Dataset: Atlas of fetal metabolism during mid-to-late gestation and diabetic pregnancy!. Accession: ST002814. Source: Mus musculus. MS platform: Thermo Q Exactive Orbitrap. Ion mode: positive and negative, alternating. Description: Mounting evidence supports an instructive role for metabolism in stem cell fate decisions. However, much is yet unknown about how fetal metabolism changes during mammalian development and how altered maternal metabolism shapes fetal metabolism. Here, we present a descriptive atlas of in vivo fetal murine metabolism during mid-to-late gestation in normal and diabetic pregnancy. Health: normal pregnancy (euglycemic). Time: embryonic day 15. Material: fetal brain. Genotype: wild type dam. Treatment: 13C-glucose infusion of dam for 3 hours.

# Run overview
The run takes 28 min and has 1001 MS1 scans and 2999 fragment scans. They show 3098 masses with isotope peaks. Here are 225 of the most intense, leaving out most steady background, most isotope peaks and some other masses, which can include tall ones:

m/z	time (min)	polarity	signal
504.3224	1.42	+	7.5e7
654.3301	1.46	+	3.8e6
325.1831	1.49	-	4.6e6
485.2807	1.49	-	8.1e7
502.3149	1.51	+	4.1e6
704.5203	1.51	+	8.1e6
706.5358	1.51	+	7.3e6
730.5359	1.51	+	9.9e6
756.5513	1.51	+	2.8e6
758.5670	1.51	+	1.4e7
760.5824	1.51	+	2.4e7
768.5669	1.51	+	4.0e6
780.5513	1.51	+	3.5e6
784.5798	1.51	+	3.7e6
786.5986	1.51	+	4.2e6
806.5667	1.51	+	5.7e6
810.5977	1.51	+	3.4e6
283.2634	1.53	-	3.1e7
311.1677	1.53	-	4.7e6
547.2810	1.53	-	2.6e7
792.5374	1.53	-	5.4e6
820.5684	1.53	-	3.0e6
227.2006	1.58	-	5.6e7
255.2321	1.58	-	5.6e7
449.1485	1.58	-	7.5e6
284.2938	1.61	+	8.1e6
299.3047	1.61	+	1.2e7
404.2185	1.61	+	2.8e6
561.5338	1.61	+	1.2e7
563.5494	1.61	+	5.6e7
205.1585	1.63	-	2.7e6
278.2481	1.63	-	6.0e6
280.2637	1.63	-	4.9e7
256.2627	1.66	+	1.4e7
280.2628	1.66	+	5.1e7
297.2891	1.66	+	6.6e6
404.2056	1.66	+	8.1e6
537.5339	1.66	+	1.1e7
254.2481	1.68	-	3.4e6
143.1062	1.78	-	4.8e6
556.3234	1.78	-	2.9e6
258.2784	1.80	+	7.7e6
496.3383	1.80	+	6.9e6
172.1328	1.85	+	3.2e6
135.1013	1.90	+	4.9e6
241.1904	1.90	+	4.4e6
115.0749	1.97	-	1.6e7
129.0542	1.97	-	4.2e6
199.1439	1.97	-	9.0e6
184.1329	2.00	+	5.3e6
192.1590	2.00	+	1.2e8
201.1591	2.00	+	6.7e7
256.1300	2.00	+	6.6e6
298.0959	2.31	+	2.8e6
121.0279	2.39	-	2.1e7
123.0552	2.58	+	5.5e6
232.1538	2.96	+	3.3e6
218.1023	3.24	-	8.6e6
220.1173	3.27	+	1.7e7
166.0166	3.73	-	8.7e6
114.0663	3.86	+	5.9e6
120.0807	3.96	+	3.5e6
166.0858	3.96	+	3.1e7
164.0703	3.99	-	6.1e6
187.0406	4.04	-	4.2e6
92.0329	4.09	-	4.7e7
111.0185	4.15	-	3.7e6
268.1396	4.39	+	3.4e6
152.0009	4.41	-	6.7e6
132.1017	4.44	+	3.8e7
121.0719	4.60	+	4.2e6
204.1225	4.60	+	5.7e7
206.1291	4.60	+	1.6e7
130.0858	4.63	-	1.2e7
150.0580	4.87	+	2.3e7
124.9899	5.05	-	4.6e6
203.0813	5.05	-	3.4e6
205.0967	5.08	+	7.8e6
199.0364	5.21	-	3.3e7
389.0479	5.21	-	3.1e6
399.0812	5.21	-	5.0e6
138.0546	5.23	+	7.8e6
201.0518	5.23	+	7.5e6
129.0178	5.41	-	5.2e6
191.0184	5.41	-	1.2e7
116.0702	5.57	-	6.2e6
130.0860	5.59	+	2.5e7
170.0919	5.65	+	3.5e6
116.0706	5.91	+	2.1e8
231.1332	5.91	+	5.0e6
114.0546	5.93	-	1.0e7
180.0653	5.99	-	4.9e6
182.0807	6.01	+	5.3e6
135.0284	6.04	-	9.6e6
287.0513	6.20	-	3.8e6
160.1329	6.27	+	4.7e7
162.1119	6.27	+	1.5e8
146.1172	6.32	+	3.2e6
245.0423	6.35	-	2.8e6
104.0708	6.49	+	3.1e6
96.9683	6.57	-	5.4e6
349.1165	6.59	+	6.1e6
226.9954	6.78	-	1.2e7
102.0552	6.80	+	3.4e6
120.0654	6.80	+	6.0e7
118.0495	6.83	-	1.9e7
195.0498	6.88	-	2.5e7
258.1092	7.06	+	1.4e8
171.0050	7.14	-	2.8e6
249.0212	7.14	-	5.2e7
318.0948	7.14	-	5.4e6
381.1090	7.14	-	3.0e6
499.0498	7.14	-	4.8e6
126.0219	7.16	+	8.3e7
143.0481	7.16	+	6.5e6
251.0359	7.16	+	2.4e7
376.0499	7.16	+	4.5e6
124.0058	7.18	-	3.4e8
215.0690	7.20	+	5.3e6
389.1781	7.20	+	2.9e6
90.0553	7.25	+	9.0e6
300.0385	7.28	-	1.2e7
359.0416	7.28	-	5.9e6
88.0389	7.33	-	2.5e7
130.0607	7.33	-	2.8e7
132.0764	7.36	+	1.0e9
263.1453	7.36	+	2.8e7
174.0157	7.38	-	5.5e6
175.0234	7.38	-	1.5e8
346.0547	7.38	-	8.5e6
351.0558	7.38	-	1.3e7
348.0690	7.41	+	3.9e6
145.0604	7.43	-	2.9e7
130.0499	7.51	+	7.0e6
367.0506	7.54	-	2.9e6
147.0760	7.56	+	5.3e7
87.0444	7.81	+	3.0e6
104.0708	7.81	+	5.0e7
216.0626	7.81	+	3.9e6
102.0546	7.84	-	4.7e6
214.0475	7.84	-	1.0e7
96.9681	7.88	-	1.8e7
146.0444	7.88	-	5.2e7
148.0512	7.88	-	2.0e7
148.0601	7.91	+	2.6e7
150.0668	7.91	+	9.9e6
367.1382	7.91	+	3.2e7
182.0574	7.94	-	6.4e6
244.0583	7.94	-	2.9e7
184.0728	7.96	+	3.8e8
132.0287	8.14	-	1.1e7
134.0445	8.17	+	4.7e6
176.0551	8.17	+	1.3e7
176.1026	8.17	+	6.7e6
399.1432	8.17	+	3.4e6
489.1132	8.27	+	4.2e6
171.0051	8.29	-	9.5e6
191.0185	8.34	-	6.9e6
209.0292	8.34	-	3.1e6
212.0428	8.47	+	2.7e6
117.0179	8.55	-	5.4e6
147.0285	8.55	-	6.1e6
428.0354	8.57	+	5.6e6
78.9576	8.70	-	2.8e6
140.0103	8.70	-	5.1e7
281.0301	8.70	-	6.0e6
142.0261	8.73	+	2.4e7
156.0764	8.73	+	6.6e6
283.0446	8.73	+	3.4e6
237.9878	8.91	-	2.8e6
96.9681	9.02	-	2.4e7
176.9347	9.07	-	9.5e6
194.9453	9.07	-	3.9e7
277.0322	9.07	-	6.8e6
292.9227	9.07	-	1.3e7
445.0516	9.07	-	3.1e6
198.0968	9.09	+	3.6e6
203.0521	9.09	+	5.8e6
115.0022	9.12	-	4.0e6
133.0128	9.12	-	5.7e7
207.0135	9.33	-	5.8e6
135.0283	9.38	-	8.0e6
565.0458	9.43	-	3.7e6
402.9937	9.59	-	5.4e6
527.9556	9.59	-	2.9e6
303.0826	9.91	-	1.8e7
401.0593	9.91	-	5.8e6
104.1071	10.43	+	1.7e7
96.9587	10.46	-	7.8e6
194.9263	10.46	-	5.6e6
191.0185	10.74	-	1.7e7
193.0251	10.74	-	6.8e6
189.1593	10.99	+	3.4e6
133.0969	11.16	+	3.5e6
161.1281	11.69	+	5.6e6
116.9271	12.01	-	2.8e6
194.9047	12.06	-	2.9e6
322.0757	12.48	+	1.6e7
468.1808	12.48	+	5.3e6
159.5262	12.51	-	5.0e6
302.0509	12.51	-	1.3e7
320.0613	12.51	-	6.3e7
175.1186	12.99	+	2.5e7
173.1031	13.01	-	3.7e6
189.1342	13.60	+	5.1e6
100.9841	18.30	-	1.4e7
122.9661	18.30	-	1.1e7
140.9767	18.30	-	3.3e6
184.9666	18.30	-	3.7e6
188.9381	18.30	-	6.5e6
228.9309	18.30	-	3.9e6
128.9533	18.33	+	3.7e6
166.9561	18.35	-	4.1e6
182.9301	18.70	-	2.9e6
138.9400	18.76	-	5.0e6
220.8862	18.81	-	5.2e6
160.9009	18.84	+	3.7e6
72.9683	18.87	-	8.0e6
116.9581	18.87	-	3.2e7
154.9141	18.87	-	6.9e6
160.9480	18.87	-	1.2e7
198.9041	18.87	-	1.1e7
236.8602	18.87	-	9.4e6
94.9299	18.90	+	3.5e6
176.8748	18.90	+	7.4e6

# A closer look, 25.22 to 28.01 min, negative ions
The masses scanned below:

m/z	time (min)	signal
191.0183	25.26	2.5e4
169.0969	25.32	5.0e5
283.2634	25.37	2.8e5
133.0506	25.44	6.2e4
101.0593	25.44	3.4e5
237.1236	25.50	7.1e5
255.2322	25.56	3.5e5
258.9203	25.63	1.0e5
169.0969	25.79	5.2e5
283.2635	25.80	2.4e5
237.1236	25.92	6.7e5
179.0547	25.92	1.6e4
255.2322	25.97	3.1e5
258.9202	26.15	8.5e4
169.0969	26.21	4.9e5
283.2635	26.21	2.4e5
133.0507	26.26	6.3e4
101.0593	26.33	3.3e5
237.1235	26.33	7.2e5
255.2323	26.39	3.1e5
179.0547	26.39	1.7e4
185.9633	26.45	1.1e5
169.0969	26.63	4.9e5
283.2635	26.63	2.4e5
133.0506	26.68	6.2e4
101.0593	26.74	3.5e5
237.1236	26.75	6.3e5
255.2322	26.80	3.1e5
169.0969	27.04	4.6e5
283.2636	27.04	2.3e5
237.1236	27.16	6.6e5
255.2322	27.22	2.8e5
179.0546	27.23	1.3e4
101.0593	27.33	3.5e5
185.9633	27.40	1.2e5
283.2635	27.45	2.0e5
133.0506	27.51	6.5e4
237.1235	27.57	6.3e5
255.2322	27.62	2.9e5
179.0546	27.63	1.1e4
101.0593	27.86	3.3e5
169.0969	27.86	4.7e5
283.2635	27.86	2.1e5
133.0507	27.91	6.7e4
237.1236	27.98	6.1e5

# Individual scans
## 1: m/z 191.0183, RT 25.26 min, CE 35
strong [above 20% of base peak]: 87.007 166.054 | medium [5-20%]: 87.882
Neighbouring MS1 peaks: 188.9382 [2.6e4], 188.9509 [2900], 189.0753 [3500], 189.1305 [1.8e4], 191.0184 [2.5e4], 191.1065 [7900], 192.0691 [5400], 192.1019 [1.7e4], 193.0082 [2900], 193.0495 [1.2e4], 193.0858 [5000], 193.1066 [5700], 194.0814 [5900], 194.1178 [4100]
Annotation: Ion formula C6H7O7-; adduct and structure open. A better scan would help confirm this.

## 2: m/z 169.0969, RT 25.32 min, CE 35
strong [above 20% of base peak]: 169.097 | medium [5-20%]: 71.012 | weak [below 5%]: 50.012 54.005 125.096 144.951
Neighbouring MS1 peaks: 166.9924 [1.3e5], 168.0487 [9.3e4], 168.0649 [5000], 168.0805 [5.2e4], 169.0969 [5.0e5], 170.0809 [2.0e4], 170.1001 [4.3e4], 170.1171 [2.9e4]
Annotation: Ion formula C8H13N2O2-; adduct and structure open. A better scan would help confirm this.

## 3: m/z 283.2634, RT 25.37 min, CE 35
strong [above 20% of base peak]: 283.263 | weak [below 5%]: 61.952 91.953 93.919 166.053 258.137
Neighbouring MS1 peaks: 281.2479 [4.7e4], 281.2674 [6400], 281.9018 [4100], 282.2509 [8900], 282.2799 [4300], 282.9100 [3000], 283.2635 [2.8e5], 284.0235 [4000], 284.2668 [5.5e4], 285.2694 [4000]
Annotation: Ion formula C18H35O2-; adduct and structure open.

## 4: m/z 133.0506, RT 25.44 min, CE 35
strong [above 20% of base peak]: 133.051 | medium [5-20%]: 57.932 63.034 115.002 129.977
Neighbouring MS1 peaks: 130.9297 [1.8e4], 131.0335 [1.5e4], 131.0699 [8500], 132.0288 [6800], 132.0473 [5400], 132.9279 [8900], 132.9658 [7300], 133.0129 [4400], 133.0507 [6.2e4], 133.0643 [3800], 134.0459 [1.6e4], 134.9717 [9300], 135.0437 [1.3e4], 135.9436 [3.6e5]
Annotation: Tentative composition C5H9O4-.

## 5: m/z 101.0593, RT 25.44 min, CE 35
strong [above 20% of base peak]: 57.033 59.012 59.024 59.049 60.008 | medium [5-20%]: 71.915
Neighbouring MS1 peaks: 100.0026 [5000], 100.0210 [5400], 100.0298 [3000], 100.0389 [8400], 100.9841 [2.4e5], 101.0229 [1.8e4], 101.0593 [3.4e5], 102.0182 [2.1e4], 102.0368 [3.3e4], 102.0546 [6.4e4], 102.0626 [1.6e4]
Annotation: Neutral losses: C2H2O to 59.049, C3H6 to 59.012.

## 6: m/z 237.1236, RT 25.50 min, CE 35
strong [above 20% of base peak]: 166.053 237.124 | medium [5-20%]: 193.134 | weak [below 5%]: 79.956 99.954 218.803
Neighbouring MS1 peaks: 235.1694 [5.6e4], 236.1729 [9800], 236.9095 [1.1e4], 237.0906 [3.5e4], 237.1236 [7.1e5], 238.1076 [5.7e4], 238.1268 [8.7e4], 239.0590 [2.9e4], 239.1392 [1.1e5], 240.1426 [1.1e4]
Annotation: Tentative composition C12H17N2O3-. A better scan would help confirm this.

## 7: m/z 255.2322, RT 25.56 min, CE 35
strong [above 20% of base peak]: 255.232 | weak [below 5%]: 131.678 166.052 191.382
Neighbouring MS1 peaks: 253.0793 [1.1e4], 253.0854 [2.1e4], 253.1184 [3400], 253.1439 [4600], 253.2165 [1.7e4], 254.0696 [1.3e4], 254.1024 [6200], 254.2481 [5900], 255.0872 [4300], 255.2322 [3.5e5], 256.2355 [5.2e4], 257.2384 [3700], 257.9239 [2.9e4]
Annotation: Tentative composition C16H31O2-. A better scan would help confirm this.

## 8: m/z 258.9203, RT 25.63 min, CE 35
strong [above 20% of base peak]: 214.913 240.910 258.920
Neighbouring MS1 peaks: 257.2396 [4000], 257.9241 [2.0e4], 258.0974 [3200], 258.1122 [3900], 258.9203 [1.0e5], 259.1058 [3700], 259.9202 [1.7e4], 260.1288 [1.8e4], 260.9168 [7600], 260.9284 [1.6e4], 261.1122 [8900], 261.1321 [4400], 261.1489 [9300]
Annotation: Likely inorganic or metal-containing ion.

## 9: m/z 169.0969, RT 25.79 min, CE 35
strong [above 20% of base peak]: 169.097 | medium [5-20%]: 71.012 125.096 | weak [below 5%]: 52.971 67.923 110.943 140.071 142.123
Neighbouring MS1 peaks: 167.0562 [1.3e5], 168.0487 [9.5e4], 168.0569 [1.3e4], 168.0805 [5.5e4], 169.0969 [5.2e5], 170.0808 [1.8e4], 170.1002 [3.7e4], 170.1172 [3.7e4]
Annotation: Ion formula C8H13N2O2-; adduct and structure open. A better scan would help confirm this.

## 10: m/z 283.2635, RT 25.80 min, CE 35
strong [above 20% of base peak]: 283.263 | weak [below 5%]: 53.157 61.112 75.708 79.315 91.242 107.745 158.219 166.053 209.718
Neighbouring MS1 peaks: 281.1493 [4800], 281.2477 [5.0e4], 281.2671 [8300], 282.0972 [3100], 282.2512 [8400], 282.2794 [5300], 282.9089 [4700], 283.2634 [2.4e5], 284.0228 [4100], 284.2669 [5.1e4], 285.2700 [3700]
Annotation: Ion formula C18H35O2-; adduct and structure open. A better scan would help confirm this.

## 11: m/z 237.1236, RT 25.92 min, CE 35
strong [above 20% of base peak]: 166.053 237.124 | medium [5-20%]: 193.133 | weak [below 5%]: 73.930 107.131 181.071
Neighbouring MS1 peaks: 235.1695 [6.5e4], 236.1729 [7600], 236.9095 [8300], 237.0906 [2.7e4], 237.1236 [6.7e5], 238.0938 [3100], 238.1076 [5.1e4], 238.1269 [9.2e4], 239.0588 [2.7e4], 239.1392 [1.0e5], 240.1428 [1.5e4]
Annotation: Tentative composition C12H17N2O3-. A better scan would help confirm this.

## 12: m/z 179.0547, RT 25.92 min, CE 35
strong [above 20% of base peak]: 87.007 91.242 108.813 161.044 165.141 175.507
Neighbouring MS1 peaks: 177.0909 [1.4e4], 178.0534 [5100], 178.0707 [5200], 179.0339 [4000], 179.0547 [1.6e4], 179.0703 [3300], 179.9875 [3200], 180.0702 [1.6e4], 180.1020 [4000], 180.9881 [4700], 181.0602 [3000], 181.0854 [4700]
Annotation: Tentative composition C6H11O6-. This ion alone may not settle the call. Much of the strong signal is not assigned to this ion.

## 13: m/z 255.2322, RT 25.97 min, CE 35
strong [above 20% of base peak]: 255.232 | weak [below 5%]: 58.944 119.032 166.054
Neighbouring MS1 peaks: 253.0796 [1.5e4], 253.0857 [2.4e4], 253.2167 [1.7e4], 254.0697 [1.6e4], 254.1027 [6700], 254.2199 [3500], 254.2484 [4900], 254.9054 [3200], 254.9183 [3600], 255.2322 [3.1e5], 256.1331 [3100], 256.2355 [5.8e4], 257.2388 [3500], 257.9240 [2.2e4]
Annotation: Tentative composition C16H31O2-.

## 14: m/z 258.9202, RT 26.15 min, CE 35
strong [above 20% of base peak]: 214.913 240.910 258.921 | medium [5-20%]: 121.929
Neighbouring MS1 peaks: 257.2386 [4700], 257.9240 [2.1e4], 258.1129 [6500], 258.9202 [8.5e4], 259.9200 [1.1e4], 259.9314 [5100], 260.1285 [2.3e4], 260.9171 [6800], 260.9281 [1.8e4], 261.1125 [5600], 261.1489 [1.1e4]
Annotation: Likely inorganic or metal-containing ion. A better scan would help confirm this.

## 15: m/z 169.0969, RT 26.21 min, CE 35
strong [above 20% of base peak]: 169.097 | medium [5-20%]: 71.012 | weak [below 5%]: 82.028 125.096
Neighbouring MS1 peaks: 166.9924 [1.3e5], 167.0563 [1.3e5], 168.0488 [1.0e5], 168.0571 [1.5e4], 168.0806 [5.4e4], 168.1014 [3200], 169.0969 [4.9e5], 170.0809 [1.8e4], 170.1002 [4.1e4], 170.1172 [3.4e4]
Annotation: Ion formula C8H13N2O2-; adduct and structure open. A better scan would help confirm this.

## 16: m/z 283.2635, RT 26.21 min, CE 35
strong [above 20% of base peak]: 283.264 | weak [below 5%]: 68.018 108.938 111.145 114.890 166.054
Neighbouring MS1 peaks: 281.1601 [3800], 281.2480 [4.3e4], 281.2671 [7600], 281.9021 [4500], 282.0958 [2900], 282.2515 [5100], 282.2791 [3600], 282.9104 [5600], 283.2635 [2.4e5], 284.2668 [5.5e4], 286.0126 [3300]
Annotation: Tentative composition C18H35O2-.

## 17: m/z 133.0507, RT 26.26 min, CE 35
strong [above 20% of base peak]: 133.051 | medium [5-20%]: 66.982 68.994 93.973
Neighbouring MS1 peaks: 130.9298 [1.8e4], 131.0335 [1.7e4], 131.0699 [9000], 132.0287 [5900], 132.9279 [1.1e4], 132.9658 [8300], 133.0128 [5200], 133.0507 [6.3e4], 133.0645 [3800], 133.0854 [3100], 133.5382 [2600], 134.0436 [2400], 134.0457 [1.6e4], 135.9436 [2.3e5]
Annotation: Tentative composition C5H9O4-.

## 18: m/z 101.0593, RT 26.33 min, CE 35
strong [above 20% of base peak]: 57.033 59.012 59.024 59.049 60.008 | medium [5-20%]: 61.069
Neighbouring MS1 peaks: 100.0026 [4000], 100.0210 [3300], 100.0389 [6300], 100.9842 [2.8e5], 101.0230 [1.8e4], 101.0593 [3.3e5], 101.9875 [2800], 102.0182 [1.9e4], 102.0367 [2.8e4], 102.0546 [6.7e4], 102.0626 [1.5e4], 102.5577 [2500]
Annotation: Neutral losses: C2H2O to 59.049, C3H6 to 59.012.

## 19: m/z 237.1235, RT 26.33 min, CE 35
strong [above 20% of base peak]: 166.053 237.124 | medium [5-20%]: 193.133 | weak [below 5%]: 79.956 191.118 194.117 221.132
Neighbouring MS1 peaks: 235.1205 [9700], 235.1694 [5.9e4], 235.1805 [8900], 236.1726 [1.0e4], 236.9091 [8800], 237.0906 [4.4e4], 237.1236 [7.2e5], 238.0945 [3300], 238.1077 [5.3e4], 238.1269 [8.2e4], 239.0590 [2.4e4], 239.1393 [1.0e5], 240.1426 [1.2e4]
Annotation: Tentative composition C12H17N2O3-. A better scan would help confirm this.

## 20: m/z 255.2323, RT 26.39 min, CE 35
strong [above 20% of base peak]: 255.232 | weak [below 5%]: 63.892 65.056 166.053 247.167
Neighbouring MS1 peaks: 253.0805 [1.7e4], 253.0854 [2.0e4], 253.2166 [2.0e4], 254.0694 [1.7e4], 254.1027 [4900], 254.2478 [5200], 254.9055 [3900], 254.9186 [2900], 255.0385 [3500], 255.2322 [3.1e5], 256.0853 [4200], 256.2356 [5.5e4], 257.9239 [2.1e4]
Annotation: Ion formula C16H31O2-; adduct and structure open.

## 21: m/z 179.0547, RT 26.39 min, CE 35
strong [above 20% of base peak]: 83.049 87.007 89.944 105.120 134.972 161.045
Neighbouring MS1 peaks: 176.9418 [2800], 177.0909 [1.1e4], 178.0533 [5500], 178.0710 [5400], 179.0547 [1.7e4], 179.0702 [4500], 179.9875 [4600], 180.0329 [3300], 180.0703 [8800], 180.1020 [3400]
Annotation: Tentative composition C6H11O6-. This ion alone may not settle the call.

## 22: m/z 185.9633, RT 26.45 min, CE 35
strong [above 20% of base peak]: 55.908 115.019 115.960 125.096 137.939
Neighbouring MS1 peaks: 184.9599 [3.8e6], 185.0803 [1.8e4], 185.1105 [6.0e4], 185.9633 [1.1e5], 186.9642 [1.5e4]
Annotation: Likely inorganic or metal-containing ion. A better scan would help confirm this.

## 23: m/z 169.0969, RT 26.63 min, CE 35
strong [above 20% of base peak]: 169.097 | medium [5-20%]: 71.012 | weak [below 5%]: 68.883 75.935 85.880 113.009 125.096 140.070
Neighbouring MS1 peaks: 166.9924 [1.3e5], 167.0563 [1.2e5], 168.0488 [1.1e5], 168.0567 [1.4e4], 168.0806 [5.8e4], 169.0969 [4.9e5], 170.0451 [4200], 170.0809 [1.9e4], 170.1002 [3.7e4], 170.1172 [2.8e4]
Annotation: Ion formula C8H13N2O2-; adduct and structure open. A better scan would help confirm this.

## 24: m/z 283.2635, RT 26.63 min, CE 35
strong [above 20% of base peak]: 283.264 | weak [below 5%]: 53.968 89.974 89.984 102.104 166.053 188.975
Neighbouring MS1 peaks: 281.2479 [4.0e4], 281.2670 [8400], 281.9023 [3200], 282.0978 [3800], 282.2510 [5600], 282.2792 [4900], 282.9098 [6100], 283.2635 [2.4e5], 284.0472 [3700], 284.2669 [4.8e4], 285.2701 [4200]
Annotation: Tentative composition C18H35O2-.

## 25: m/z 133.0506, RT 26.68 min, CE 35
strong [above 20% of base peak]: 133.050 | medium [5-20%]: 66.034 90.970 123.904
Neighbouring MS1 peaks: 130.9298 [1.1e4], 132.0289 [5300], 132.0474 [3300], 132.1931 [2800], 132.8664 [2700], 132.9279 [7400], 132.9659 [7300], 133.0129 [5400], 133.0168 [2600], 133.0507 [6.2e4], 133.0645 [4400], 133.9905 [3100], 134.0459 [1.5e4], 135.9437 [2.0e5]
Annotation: Tentative composition C5H9O4-.

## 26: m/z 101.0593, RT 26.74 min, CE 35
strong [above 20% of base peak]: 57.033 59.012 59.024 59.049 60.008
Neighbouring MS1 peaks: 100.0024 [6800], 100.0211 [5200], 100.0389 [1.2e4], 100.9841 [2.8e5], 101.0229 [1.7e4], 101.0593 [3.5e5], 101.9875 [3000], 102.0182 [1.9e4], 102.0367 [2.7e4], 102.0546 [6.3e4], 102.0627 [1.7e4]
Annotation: Neutral losses: C2H2O to 59.049, C3H6 to 59.012.

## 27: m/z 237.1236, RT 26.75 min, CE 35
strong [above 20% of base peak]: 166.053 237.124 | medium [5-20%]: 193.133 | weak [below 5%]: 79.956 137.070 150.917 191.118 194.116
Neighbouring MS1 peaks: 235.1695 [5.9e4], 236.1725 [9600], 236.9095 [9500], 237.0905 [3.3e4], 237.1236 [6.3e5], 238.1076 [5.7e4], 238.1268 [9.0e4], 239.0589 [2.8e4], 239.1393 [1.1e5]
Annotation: Tentative composition C12H17N2O3-. A better scan would help confirm this.

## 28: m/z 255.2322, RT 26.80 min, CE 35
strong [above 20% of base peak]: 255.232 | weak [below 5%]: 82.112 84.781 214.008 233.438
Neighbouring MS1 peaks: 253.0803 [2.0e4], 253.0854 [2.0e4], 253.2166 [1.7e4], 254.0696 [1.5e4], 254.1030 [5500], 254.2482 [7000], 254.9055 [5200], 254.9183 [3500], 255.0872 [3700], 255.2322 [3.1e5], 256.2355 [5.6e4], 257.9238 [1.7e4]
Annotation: Tentative composition C16H31O2-. A better scan would help confirm this.

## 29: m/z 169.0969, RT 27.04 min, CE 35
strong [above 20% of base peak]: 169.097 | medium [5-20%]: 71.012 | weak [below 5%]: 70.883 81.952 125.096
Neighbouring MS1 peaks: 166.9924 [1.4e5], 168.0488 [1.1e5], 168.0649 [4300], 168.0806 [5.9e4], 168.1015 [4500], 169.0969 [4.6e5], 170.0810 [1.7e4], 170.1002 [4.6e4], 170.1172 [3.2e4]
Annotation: Tentative composition C8H13N2O2-. The call may need more than this one scan.

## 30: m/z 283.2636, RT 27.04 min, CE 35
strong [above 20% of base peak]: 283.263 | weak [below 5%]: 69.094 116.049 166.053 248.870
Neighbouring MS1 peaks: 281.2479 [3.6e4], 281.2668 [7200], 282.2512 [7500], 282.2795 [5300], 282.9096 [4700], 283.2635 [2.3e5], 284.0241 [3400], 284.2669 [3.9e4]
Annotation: Ion formula C18H35O2-; adduct and structure open.

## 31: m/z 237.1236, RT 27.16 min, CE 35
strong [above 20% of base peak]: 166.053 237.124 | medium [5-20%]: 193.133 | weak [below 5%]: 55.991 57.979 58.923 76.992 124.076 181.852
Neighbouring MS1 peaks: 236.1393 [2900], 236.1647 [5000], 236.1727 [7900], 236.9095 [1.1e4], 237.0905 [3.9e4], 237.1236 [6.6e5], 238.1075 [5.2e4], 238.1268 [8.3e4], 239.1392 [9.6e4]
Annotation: Tentative composition C12H17N2O3-.

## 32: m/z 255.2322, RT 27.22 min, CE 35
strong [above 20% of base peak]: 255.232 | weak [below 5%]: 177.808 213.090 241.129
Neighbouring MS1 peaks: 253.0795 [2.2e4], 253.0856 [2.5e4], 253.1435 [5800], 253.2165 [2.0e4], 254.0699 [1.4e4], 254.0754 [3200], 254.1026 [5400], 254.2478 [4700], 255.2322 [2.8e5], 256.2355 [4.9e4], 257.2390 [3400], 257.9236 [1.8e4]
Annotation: Ion formula C16H31O2-; adduct and structure open.

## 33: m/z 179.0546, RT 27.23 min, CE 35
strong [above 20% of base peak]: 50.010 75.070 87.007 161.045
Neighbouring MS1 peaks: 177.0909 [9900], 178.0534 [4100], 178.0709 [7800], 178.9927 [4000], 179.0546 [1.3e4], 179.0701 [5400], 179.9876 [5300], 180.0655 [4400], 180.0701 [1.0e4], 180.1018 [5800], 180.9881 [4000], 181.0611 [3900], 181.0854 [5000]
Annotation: Tentative composition C6H11O6-. This ion alone may not settle the call. Much of the strong signal is not assigned to this ion.

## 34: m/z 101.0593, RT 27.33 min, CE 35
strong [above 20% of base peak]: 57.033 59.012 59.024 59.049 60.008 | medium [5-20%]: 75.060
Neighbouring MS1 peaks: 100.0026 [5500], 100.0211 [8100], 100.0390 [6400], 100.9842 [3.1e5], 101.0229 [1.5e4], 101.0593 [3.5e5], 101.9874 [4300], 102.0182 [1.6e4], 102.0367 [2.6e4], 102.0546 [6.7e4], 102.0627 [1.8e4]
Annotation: Neutral losses: C3H6 to 59.012. The spectrum may be mixed.

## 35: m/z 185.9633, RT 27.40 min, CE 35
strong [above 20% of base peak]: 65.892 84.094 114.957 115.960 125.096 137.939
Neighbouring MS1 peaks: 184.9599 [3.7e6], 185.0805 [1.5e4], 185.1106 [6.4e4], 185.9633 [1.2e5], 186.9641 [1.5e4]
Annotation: Likely inorganic or metal-containing ion.

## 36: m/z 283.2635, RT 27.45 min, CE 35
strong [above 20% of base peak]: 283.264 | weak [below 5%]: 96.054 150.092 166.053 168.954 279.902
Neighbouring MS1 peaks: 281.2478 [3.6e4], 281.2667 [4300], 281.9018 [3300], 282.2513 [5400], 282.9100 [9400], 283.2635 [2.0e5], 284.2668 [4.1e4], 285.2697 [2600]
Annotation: Tentative composition C18H35O2-.

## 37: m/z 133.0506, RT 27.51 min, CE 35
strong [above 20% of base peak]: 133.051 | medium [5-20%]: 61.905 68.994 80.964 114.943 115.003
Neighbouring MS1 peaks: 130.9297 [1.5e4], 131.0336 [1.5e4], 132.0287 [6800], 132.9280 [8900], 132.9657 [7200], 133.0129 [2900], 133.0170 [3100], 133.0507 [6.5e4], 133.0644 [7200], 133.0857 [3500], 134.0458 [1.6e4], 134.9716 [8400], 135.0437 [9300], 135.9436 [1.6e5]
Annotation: Tentative composition C5H9O4-.

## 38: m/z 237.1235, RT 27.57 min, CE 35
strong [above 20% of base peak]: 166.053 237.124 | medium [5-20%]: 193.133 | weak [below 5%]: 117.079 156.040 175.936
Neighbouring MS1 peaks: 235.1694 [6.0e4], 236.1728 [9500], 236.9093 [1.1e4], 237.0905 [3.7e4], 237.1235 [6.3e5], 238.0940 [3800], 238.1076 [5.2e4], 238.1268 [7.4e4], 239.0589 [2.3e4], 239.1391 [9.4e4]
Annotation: Tentative composition C12H17N2O3-.

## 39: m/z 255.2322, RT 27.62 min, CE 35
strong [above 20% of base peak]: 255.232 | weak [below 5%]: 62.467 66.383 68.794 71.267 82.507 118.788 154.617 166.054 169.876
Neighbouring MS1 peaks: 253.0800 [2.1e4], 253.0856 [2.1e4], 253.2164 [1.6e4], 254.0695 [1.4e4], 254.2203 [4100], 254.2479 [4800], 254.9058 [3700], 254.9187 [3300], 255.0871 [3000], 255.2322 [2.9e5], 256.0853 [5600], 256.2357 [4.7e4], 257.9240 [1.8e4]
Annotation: Ion formula C16H31O2-; adduct and structure open. A better scan would help confirm this.

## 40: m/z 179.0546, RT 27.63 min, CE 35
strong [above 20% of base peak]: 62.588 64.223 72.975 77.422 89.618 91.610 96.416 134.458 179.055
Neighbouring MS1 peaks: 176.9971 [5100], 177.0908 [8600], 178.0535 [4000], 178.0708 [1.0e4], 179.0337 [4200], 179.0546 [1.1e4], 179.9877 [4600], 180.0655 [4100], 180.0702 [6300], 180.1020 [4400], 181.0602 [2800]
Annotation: Tentative composition C6H11O6-. This ion alone may not settle the call. Much of the strong signal is not assigned to this ion.

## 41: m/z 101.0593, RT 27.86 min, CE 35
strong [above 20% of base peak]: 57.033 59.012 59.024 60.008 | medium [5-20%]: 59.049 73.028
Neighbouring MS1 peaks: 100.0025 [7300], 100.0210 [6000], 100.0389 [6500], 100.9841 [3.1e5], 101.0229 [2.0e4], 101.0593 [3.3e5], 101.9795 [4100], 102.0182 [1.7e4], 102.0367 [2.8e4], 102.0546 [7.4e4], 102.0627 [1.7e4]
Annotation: Neutral losses: C3H6 to 59.012. The spectrum may be mixed.

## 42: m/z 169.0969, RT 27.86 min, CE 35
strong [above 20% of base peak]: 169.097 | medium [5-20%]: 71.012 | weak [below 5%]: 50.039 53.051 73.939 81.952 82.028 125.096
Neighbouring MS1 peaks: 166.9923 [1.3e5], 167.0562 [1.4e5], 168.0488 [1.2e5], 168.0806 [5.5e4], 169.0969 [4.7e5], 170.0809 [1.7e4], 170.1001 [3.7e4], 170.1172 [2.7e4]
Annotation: Ion formula C8H13N2O2-; adduct and structure open. A better scan would help confirm this.

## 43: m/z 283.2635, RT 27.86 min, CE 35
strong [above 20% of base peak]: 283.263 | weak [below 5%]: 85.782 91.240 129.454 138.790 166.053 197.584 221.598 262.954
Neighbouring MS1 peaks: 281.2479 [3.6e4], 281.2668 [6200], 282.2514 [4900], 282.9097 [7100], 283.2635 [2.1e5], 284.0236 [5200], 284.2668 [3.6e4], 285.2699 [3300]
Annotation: Ion formula C18H35O2-; adduct and structure open. A better scan would help confirm this.

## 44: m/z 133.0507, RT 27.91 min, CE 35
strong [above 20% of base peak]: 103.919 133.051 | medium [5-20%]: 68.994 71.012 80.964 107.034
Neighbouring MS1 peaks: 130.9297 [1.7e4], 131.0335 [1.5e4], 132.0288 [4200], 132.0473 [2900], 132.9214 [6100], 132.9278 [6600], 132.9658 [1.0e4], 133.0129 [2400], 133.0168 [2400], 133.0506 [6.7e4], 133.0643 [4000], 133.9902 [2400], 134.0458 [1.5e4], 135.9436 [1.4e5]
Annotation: Tentative composition C5H9O4-. A better scan would help confirm this.

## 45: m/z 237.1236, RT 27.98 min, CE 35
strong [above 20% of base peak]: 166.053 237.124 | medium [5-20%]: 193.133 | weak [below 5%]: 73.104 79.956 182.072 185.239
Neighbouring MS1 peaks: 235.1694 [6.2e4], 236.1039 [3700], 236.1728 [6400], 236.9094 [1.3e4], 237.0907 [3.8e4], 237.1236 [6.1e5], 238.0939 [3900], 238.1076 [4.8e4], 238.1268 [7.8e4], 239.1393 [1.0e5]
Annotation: Tentative composition C12H17N2O3-. A better scan would help confirm this.

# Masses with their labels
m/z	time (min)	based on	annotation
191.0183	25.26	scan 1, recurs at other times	probably C6H7O7- (perhaps background, or a peak's tail)
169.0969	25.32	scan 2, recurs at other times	probably C8H13N2O2- (perhaps background, or a peak's tail)
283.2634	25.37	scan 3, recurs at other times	probably C18H35O2- (perhaps background, or a peak's tail)
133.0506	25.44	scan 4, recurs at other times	tentatively C5H9O4- (perhaps background, or a peak's tail)
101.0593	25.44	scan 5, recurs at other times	not assigned (perhaps background, or a peak's tail)
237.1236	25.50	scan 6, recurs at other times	tentatively C12H17N2O3- (perhaps background, or a peak's tail)
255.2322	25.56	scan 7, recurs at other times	tentatively C16H31O2- (perhaps background, or a peak's tail)
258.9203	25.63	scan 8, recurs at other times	probably an inorganic or metal-containing ion (perhaps background, or a peak's tail)
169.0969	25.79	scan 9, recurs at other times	probably C8H13N2O2- (perhaps background, or a peak's tail)
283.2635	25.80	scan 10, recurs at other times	probably C18H35O2- (perhaps background, or a peak's tail)
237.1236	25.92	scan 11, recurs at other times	tentatively C12H17N2O3- (perhaps background, or a peak's tail)
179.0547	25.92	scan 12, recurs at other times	tentatively C6H11O6- (the spectrum may be mixed) (perhaps background, or a peak's tail)
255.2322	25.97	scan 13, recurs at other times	tentatively C16H31O2- (perhaps background, or a peak's tail)
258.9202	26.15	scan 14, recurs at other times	probably an inorganic or metal-containing ion (perhaps background, or a peak's tail)
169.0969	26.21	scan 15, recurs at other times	probably C8H13N2O2- (perhaps background, or a peak's tail)
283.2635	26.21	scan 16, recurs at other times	tentatively C18H35O2- (perhaps background, or a peak's tail)
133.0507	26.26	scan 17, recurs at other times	tentatively C5H9O4- (perhaps background, or a peak's tail)
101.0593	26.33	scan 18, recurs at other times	not assigned (perhaps background, or a peak's tail)
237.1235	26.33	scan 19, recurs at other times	tentatively C12H17N2O3- (perhaps background, or a peak's tail)
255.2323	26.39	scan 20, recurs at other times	probably C16H31O2- (perhaps background, or a peak's tail)
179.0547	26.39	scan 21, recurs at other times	tentatively C6H11O6- (perhaps background, or a peak's tail)
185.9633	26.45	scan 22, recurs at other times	probably an inorganic or metal-containing ion (perhaps background, or a peak's tail)
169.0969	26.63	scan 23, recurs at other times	probably C8H13N2O2- (perhaps background, or a peak's tail)
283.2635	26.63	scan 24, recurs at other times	tentatively C18H35O2- (perhaps background, or a peak's tail)
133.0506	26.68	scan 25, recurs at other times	tentatively C5H9O4- (perhaps background, or a peak's tail)
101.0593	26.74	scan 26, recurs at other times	not assigned (perhaps background, or a peak's tail)
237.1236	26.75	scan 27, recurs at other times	tentatively C12H17N2O3- (perhaps background, or a peak's tail)
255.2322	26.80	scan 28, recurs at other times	tentatively C16H31O2- (perhaps background, or a peak's tail)
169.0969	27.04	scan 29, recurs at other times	tentatively C8H13N2O2- (perhaps background, or a peak's tail)
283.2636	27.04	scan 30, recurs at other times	probably C18H35O2- (perhaps background, or a peak's tail)
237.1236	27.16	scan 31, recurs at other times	tentatively C12H17N2O3- (perhaps background, or a peak's tail)
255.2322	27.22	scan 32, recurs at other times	probably C16H31O2- (perhaps background, or a peak's tail)
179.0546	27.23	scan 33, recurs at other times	tentatively C6H11O6- (the spectrum may be mixed) (perhaps background, or a peak's tail)
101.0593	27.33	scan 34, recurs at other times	not assigned (perhaps background, or a peak's tail)
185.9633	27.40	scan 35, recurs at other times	probably an inorganic or metal-containing ion (perhaps background, or a peak's tail)
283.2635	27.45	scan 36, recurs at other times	tentatively C18H35O2- (perhaps background, or a peak's tail)
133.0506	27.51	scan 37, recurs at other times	tentatively C5H9O4- (perhaps background, or a peak's tail)
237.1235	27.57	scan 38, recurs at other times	tentatively C12H17N2O3- (perhaps background, or a peak's tail)
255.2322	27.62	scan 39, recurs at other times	probably C16H31O2- (perhaps background, or a peak's tail)
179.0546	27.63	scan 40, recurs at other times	tentatively C6H11O6- (the spectrum may be mixed) (perhaps background, or a peak's tail)
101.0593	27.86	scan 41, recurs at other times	not assigned (perhaps background, or a peak's tail)
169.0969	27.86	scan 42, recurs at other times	probably C8H13N2O2- (perhaps background, or a peak's tail)
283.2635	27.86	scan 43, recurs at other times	probably C18H35O2- (perhaps background, or a peak's tail)
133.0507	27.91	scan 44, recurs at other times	tentatively C5H9O4- (perhaps background, or a peak's tail)
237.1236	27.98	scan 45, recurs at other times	tentatively C12H17N2O3- (perhaps background, or a peak's tail)